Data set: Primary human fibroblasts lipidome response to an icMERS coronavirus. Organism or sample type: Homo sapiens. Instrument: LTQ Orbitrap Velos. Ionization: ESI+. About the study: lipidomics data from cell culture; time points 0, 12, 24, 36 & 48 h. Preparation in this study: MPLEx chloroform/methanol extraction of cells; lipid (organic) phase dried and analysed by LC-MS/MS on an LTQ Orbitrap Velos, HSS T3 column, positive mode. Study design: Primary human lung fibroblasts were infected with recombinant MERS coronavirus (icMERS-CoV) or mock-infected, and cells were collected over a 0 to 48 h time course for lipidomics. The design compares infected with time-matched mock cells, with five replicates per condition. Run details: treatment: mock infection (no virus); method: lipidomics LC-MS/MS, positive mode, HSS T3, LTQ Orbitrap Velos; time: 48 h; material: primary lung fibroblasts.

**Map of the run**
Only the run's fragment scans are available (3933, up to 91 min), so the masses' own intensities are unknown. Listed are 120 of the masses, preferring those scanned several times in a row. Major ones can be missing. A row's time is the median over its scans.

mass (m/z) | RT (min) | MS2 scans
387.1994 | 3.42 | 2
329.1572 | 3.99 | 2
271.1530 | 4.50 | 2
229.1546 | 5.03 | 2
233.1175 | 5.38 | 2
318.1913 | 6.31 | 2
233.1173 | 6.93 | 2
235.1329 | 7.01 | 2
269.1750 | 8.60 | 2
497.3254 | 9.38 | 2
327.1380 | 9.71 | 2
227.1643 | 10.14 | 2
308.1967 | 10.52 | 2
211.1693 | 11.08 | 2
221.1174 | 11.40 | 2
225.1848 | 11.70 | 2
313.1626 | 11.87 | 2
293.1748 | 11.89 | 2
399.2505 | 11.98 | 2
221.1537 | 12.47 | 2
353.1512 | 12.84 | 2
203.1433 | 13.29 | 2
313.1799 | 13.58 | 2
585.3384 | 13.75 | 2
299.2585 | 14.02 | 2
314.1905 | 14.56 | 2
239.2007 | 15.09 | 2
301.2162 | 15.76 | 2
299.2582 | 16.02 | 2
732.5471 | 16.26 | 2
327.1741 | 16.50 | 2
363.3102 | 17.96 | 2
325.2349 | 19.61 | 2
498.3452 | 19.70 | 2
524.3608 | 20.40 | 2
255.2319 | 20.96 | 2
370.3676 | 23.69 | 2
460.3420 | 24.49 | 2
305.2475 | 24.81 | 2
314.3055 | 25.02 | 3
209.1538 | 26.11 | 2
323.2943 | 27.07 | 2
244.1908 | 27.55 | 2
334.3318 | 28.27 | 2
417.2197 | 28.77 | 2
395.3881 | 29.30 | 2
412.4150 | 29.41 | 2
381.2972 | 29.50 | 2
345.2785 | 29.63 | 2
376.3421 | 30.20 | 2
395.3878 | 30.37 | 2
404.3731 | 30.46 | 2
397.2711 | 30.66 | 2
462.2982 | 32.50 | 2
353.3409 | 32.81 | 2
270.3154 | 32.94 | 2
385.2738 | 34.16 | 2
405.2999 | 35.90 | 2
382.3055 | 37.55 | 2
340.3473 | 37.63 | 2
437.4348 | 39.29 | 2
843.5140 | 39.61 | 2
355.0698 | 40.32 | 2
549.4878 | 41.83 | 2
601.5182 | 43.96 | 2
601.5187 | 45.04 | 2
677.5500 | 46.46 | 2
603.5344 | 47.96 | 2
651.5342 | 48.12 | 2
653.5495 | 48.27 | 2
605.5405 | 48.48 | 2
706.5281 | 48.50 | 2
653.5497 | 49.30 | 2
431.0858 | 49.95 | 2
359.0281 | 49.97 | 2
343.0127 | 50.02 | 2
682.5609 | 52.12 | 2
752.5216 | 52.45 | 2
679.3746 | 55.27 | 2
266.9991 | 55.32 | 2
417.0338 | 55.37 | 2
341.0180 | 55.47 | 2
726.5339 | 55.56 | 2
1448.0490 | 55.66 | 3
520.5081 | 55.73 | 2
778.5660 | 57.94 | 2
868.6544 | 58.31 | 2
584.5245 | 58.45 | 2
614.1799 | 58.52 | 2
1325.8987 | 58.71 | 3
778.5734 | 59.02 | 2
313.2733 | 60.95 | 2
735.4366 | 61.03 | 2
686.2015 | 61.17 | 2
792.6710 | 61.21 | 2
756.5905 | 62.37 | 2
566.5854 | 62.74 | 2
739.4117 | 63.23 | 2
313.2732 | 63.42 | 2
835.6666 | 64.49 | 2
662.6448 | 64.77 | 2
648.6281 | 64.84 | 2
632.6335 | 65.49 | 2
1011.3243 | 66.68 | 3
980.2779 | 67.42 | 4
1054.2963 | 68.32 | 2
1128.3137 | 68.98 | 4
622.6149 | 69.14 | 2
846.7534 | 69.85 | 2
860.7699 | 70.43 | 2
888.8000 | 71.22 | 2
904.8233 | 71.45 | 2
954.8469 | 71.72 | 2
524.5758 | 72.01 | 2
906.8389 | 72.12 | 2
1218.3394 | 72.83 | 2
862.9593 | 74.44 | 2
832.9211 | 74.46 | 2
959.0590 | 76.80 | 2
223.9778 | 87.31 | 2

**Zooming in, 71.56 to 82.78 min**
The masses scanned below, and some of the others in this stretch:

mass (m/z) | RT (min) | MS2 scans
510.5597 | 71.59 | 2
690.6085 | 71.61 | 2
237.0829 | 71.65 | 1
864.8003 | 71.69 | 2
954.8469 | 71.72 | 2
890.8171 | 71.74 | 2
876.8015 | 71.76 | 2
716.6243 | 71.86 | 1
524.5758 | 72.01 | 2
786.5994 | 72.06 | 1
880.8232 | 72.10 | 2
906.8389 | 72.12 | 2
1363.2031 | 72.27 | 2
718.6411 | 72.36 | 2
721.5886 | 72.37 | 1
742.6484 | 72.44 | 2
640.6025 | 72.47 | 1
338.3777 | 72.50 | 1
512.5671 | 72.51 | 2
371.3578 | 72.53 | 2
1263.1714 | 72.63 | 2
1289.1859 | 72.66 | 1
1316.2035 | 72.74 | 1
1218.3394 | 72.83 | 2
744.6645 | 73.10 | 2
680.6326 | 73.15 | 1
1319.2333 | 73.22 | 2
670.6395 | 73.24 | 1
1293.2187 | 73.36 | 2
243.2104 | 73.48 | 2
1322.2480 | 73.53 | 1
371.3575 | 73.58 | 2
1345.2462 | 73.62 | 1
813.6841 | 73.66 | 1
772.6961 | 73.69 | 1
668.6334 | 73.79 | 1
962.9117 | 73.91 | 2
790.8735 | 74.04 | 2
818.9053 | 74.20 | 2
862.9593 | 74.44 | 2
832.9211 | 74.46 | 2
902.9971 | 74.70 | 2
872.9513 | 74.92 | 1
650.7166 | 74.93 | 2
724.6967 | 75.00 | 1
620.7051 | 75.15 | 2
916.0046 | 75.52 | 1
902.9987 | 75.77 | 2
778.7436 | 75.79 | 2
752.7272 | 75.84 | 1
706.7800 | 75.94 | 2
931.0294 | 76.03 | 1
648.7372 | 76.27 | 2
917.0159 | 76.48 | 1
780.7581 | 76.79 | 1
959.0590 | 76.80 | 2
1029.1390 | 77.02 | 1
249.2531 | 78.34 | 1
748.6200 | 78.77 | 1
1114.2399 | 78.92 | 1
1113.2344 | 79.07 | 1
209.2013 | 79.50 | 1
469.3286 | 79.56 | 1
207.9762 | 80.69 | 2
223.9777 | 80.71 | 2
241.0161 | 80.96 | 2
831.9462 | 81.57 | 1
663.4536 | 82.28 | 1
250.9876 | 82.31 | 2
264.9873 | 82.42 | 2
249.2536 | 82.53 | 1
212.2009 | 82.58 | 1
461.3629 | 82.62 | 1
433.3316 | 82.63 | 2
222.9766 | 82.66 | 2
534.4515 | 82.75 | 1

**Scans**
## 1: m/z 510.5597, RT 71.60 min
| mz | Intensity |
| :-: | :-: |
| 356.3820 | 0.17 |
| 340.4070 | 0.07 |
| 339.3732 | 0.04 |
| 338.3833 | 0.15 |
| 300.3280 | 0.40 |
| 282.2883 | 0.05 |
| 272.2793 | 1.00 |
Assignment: Composition C34H72NO+; not identified further. This scan alone may not settle the call. Some main peaks are unassigned, so the spectrum may be mixed.

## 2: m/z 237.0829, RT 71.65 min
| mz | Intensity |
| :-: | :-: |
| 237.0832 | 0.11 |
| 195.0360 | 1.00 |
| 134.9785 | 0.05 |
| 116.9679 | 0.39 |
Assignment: Likely inorganic or metal-containing ion. (p = 0.93)

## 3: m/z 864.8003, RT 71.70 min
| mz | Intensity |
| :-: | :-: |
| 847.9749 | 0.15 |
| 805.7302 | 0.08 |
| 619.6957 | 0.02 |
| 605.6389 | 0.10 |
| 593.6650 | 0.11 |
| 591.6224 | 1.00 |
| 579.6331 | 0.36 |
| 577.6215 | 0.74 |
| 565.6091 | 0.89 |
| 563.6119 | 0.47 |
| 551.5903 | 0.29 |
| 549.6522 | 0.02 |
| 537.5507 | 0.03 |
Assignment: Tentative composition C54H106NO6+. This scan alone may not settle the call.

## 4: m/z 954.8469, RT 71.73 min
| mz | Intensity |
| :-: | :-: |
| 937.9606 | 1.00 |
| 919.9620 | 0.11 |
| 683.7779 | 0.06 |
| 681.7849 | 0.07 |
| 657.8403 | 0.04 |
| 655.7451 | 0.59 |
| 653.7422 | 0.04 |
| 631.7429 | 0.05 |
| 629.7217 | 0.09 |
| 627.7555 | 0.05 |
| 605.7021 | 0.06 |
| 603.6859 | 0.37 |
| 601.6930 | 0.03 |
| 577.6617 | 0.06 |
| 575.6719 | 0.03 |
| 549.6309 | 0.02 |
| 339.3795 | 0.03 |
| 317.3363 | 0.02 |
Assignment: Tentative composition C61H112NO6+. Some main peaks are unassigned, so the spectrum may be mixed.

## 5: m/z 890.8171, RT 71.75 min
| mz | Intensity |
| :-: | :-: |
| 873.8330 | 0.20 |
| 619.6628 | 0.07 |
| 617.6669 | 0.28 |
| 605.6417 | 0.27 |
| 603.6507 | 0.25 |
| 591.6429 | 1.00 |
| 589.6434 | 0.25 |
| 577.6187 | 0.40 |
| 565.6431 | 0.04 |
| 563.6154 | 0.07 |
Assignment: Tentative composition C56H108NO6+. This scan alone may not settle the call.

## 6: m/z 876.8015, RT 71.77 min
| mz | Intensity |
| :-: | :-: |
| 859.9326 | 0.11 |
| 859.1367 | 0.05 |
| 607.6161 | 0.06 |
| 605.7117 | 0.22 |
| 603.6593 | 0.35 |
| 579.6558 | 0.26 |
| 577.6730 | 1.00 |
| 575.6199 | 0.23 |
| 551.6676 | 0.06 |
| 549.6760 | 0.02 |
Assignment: Tentative composition C55H106NO6+. This scan alone may not settle the call.

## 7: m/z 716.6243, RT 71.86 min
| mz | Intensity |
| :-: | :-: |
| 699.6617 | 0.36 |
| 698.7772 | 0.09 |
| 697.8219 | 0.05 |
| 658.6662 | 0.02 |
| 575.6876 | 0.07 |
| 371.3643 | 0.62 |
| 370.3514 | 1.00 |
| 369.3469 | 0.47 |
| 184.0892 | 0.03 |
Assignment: Tentative composition C49H80NO2+. What was isolated is the M+2 isotope of that ion.

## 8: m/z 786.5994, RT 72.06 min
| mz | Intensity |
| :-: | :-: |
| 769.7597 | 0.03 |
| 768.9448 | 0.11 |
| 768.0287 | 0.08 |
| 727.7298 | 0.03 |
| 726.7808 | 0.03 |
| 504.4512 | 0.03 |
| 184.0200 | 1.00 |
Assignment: Tentative composition C44H85NO8P+.

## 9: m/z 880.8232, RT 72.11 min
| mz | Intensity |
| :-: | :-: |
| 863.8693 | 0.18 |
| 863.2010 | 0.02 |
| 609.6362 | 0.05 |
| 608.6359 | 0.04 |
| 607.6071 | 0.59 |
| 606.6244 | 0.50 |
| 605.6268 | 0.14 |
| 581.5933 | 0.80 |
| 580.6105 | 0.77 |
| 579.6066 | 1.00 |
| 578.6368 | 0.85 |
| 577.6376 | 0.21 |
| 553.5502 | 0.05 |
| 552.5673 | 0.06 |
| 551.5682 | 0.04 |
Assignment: Tentative composition C55H108NO6+. What was isolated is the M+2 isotope of that ion.

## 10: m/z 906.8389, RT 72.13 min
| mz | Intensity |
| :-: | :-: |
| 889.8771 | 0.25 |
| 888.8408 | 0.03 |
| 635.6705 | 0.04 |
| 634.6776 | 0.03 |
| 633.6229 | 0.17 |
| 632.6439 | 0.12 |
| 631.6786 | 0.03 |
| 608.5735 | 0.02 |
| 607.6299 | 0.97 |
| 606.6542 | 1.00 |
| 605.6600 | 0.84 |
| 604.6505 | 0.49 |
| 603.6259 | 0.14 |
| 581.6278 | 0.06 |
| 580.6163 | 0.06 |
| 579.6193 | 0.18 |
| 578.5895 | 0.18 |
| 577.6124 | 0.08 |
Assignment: Tentative composition C57H110NO6+. What was isolated is the M+2 isotope of that ion. (p = 0.65)

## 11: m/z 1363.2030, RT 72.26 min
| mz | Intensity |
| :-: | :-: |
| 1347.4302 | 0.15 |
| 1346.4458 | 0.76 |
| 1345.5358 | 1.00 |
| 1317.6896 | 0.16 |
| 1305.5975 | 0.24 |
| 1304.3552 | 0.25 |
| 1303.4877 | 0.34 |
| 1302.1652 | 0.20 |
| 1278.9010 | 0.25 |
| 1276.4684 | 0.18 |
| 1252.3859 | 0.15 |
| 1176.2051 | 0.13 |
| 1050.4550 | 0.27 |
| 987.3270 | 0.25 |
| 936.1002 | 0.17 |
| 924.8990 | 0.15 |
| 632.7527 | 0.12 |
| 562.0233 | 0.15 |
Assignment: Tentative composition C94H156NO4+. Another ion of the same compound would help confirm this. Some main peaks are unassigned, so the spectrum may be mixed.

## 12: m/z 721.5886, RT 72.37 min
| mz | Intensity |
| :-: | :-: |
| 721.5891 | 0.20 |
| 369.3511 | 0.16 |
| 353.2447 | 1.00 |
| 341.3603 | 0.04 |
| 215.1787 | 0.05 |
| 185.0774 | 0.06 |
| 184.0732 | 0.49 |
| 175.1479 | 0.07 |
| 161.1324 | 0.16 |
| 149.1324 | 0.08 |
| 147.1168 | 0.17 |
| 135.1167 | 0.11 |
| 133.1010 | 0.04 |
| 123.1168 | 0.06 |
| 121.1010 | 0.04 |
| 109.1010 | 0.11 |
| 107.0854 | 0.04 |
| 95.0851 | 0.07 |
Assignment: Fragments with one fitting formula: 161.1324 C12H17+, 149.1324 C11H17+, 147.1168 C11H15+, 135.1167 C10H15+, 123.1168 C9H15+, 109.1010 C8H13+, 95.0851 C7H11+. Tentative formulas, best first: C44H82O5P+ 0.24. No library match.

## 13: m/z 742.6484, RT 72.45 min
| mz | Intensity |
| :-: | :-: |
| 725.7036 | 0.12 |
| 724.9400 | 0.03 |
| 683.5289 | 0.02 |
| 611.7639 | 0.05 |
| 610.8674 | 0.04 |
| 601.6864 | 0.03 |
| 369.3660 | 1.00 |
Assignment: Tentative composition C51H84NO2+. This scan alone may not settle the call. Some main peaks are unassigned, so the spectrum may be mixed.

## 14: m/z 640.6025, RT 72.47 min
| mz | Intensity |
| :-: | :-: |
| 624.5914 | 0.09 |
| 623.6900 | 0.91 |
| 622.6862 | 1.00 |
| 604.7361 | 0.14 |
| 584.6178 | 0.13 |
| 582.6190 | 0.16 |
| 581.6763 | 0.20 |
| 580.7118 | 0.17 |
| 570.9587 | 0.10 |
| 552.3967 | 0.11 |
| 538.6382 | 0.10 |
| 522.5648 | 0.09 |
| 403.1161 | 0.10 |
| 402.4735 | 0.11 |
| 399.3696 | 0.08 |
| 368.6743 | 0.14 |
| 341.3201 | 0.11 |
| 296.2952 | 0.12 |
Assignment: Tentative composition C43H78NO2+. This scan alone may not settle the call.

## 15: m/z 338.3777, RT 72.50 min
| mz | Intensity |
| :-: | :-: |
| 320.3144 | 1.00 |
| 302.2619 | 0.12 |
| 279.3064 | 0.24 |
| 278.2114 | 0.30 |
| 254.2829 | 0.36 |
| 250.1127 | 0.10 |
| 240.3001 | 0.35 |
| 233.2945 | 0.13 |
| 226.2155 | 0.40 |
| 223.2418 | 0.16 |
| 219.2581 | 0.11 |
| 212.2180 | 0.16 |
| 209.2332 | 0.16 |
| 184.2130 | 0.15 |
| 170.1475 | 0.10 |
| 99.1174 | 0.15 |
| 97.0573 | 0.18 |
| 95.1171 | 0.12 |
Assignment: Tentative composition C23H48N+. Some main peaks are unassigned, so the spectrum may be mixed.

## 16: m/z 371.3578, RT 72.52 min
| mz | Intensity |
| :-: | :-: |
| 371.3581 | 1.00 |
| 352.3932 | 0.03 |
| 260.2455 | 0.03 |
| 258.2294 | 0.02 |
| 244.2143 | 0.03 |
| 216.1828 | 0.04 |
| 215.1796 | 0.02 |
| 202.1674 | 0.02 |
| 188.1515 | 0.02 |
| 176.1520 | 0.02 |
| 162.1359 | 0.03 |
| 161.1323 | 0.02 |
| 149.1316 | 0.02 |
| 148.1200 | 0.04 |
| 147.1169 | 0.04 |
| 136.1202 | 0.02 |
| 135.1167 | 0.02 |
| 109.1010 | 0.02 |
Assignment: Fragments with one fitting formula: 161.1323 C12H17+, 147.1169 C11H15+, 135.1167 C10H15+, 109.1010 C8H13+. Formula: undetermined. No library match.

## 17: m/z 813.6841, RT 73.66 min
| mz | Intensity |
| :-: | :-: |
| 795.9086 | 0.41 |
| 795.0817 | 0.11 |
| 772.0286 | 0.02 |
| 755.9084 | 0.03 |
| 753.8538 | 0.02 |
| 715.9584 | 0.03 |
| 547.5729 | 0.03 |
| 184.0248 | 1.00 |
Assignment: Tentative composition C47H94N2O6P+.

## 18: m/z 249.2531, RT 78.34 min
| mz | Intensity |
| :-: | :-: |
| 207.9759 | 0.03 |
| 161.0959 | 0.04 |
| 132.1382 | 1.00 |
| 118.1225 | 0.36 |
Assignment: Fragments with one fitting formula: 132.1382 C7H18NO+, 118.1225 C6H16NO+. Formula: undetermined. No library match.

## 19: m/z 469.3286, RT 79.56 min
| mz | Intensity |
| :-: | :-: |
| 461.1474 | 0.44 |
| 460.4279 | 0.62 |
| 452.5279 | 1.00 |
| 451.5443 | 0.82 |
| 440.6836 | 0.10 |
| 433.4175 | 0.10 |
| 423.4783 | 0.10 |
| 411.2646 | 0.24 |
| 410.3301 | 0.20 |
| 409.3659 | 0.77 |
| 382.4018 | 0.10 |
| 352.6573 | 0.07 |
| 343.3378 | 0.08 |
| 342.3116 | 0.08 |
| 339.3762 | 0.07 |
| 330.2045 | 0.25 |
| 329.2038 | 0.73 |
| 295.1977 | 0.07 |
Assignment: Tentative composition C28H46NaO4+. Another ion of the same compound would help confirm this.

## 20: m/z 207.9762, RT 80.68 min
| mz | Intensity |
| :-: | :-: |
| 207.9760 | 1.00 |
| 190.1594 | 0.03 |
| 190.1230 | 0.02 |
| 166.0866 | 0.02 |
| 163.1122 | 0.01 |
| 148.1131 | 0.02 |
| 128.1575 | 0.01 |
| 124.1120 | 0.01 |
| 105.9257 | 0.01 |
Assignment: Formula: undetermined. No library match.

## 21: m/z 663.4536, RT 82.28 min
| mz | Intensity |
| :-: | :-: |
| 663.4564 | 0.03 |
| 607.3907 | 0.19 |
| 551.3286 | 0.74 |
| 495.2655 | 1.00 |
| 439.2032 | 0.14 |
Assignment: [M+H]+ of C42H63O4P, probably Tris(2,4-di-tert-butylphenyl)phosphate, CC(C)(C)c1ccc(OP(=O)(Oc2ccc(C(C)(C)C)cc2C(C)(C)C)Oc2ccc(C(C)(C)C)cc2C(C)(C)C)c(C(C)(C)C)c1. (p = 0.80). Likely class: Organic phosphoric acids and derivatives.
Possible structures for C42H63O4P [M+H]+ (probability): Tris(2,4-di-tert-butylphenyl)phosphate, CC(C)(C)c1ccc(OP(=O)(Oc2ccc(C(C)(C)C)cc2C(C)(C)C)Oc2ccc(C(C)(C)C)cc2C(C)(C)C)c(C(C)(C)C)c1 (0.80); tris(3,5-ditert-butylphenyl) phosphate, CC(C)(C)c1cc(OP(=O)(Oc2cc(C(C)(C)C)cc(C(C)(C)C)c2)Oc2cc(C(C)(C)C)cc(C(C)(C)C)c2)cc(C(C)(C)C)c1 (0.04); none of these (0.16)
Assigned peaks: 663.4564 = precursor; 607.3907 = C38H56O4P+ (loss of C4H8); 551.3286 = C34H48O4P+ (loss of C8H16); 495.2655 = C30H40O4P+ (loss of C12H24); 439.2032 = C26H32O4P+

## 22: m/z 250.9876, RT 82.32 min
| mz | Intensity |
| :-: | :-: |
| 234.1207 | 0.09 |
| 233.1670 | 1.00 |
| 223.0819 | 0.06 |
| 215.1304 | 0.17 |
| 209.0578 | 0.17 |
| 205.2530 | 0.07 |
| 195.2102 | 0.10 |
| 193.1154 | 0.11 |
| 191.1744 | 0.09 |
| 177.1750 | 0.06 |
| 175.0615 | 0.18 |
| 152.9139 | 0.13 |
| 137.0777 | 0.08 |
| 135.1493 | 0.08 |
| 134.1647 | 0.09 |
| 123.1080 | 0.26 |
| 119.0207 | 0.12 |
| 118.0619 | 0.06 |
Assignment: Likely inorganic or metal-containing ion. This scan alone may not settle the call. (p = 0.78)

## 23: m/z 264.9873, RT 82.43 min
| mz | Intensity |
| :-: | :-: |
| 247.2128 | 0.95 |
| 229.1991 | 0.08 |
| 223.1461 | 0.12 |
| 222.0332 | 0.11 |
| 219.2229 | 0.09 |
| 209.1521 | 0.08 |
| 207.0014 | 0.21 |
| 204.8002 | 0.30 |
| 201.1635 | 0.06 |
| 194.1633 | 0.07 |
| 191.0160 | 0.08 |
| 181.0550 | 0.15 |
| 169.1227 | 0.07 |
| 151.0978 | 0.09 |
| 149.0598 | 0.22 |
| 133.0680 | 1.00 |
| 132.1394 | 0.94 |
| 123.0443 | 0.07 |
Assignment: Formula: undetermined. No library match.

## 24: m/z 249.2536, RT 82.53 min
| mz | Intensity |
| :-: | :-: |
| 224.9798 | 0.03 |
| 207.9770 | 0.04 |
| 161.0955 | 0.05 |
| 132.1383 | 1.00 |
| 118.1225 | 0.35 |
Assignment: Fragments with one fitting formula: 132.1383 C7H18NO+, 118.1225 C6H16NO+. Formula: undetermined. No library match.

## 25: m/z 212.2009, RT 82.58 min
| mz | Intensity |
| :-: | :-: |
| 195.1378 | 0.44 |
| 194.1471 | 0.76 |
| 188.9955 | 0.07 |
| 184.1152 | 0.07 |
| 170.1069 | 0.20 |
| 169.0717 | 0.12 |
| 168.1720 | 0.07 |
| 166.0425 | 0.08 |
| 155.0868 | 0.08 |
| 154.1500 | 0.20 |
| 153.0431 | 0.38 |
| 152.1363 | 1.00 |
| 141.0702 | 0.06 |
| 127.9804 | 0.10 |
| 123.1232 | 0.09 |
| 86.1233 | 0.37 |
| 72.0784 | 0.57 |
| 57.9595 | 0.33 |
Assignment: Tentative composition C13H26NO+. This scan alone may not settle the call. Some main peaks are unassigned, so the spectrum may be mixed.

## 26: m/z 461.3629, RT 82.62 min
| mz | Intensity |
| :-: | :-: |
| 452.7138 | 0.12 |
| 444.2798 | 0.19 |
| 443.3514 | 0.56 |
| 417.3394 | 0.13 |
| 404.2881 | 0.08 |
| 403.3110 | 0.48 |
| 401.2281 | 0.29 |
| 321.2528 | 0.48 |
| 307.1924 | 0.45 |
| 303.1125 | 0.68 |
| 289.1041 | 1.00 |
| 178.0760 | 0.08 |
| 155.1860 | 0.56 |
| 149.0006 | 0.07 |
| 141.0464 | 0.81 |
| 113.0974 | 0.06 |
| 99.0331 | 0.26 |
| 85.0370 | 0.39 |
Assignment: Tentative composition C29H49O4+. This scan alone may not settle the call. Some main peaks are unassigned, so the spectrum may be mixed.

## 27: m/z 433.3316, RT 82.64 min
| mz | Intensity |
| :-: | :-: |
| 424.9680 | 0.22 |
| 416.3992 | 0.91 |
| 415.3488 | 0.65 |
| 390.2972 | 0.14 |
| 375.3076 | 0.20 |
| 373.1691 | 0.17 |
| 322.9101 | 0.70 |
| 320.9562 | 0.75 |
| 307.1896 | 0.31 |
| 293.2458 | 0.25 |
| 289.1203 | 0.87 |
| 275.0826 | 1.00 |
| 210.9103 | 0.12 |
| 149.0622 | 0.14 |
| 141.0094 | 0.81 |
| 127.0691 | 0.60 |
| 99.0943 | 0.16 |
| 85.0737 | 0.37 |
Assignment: Tentative composition C27H45O4+. This scan alone may not settle the call. Some main peaks are unassigned, so the spectrum may be mixed.

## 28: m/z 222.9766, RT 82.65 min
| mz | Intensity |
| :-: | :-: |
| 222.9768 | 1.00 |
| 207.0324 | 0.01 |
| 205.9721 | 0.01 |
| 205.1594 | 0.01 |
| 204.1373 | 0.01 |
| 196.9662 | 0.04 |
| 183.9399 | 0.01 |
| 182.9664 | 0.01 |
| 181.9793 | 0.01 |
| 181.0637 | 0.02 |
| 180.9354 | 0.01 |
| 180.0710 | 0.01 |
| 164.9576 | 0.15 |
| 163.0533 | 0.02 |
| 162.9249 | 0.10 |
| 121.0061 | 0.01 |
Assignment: Likely inorganic or metal-containing ion. (p = 0.80)

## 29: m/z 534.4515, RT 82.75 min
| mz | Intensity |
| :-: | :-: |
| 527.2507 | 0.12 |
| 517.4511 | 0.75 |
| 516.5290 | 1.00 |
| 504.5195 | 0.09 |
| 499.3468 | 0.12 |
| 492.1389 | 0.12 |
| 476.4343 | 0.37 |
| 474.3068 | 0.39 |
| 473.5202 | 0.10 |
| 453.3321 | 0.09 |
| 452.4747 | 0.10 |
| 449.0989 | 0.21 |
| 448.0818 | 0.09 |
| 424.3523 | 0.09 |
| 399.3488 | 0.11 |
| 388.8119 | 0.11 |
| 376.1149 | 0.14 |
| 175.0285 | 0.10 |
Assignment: Tentative composition C33H60NO4+. This scan alone may not settle the call.

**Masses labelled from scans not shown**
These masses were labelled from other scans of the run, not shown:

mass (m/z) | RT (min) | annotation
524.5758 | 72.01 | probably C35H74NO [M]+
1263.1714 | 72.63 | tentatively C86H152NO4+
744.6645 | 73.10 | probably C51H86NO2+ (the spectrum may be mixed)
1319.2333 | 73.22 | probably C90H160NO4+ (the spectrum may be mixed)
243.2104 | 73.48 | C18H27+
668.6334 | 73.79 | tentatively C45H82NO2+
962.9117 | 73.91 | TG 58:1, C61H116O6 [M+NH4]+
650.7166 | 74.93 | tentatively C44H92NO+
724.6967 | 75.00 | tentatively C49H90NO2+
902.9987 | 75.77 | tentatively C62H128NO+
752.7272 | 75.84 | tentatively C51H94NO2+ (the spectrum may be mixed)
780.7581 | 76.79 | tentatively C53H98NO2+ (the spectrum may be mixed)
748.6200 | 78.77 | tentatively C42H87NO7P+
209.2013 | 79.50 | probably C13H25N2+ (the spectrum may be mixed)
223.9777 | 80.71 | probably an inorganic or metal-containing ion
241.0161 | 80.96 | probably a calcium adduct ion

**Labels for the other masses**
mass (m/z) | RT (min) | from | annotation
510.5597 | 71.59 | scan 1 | probably C34H72NO+ (the spectrum may be mixed)
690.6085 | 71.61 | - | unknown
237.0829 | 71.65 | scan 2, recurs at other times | probably an inorganic or metal-containing ion (perhaps background, or a peak's tail)
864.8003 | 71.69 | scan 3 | tentatively C54H106NO6+
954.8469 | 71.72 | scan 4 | tentatively C61H112NO6+ (the spectrum may be mixed)
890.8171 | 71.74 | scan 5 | tentatively C56H108NO6+
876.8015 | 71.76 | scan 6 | tentatively C55H106NO6+
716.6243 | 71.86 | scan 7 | perhaps an isotope peak of C49H80NO2+
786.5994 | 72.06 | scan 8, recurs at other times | tentatively C44H85NO8P+ (perhaps background, or a peak's tail)
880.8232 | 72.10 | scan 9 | perhaps an isotope peak of C55H108NO6+
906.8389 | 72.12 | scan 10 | perhaps an isotope peak of C57H110NO6+
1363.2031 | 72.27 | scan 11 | tentatively C94H156NO4+ (the spectrum may be mixed)
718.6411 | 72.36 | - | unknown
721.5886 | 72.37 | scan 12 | unknown
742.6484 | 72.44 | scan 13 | tentatively C51H84NO2+ (the spectrum may be mixed)
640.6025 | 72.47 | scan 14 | tentatively C43H78NO2+
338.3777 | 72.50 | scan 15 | tentatively C23H48N+ (the spectrum may be mixed)
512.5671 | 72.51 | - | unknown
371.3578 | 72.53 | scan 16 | unknown
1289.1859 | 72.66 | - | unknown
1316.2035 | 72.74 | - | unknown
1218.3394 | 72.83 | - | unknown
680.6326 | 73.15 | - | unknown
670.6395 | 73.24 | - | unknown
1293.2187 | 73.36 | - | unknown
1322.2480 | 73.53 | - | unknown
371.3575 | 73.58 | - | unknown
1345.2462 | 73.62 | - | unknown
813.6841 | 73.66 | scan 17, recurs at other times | tentatively C47H94N2O6P+ (perhaps background, or a peak's tail)
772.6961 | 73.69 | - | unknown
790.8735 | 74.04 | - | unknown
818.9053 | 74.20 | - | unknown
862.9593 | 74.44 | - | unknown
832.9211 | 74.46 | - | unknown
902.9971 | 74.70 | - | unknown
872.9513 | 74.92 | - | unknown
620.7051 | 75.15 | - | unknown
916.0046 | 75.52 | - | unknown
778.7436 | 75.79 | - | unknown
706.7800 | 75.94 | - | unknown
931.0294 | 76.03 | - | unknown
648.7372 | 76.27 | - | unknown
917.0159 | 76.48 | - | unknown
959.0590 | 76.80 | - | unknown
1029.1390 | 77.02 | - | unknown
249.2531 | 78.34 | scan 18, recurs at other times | unknown (perhaps background, or a peak's tail)
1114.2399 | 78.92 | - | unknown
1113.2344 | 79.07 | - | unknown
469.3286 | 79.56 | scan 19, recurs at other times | tentatively C28H46NaO4+ (perhaps background, or a peak's tail)
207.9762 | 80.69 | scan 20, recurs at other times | unknown (perhaps background, or a peak's tail)
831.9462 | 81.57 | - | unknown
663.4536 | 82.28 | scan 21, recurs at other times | likely Tris(2,4-di-tert-butylphenyl)phosphate, C42H63O4P [M+H]+, usually a lab contaminant (perhaps background, or a peak's tail)
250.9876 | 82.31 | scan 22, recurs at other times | probably an inorganic or metal-containing ion (perhaps background, or a peak's tail)
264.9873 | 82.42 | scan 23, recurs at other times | unknown (perhaps background, or a peak's tail)
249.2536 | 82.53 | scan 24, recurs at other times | unknown (perhaps background, or a peak's tail)
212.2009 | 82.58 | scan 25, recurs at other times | tentatively C13H26NO+ (the spectrum may be mixed) (perhaps background, or a peak's tail)
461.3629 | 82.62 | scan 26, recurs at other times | tentatively C29H49O4+ (the spectrum may be mixed) (perhaps background, or a peak's tail)
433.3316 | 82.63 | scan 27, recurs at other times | tentatively C27H45O4+ (the spectrum may be mixed) (perhaps background, or a peak's tail)
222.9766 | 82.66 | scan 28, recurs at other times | probably an inorganic or metal-containing ion (perhaps background, or a peak's tail)
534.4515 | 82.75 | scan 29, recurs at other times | tentatively C33H60NO4+ (perhaps background, or a peak's tail)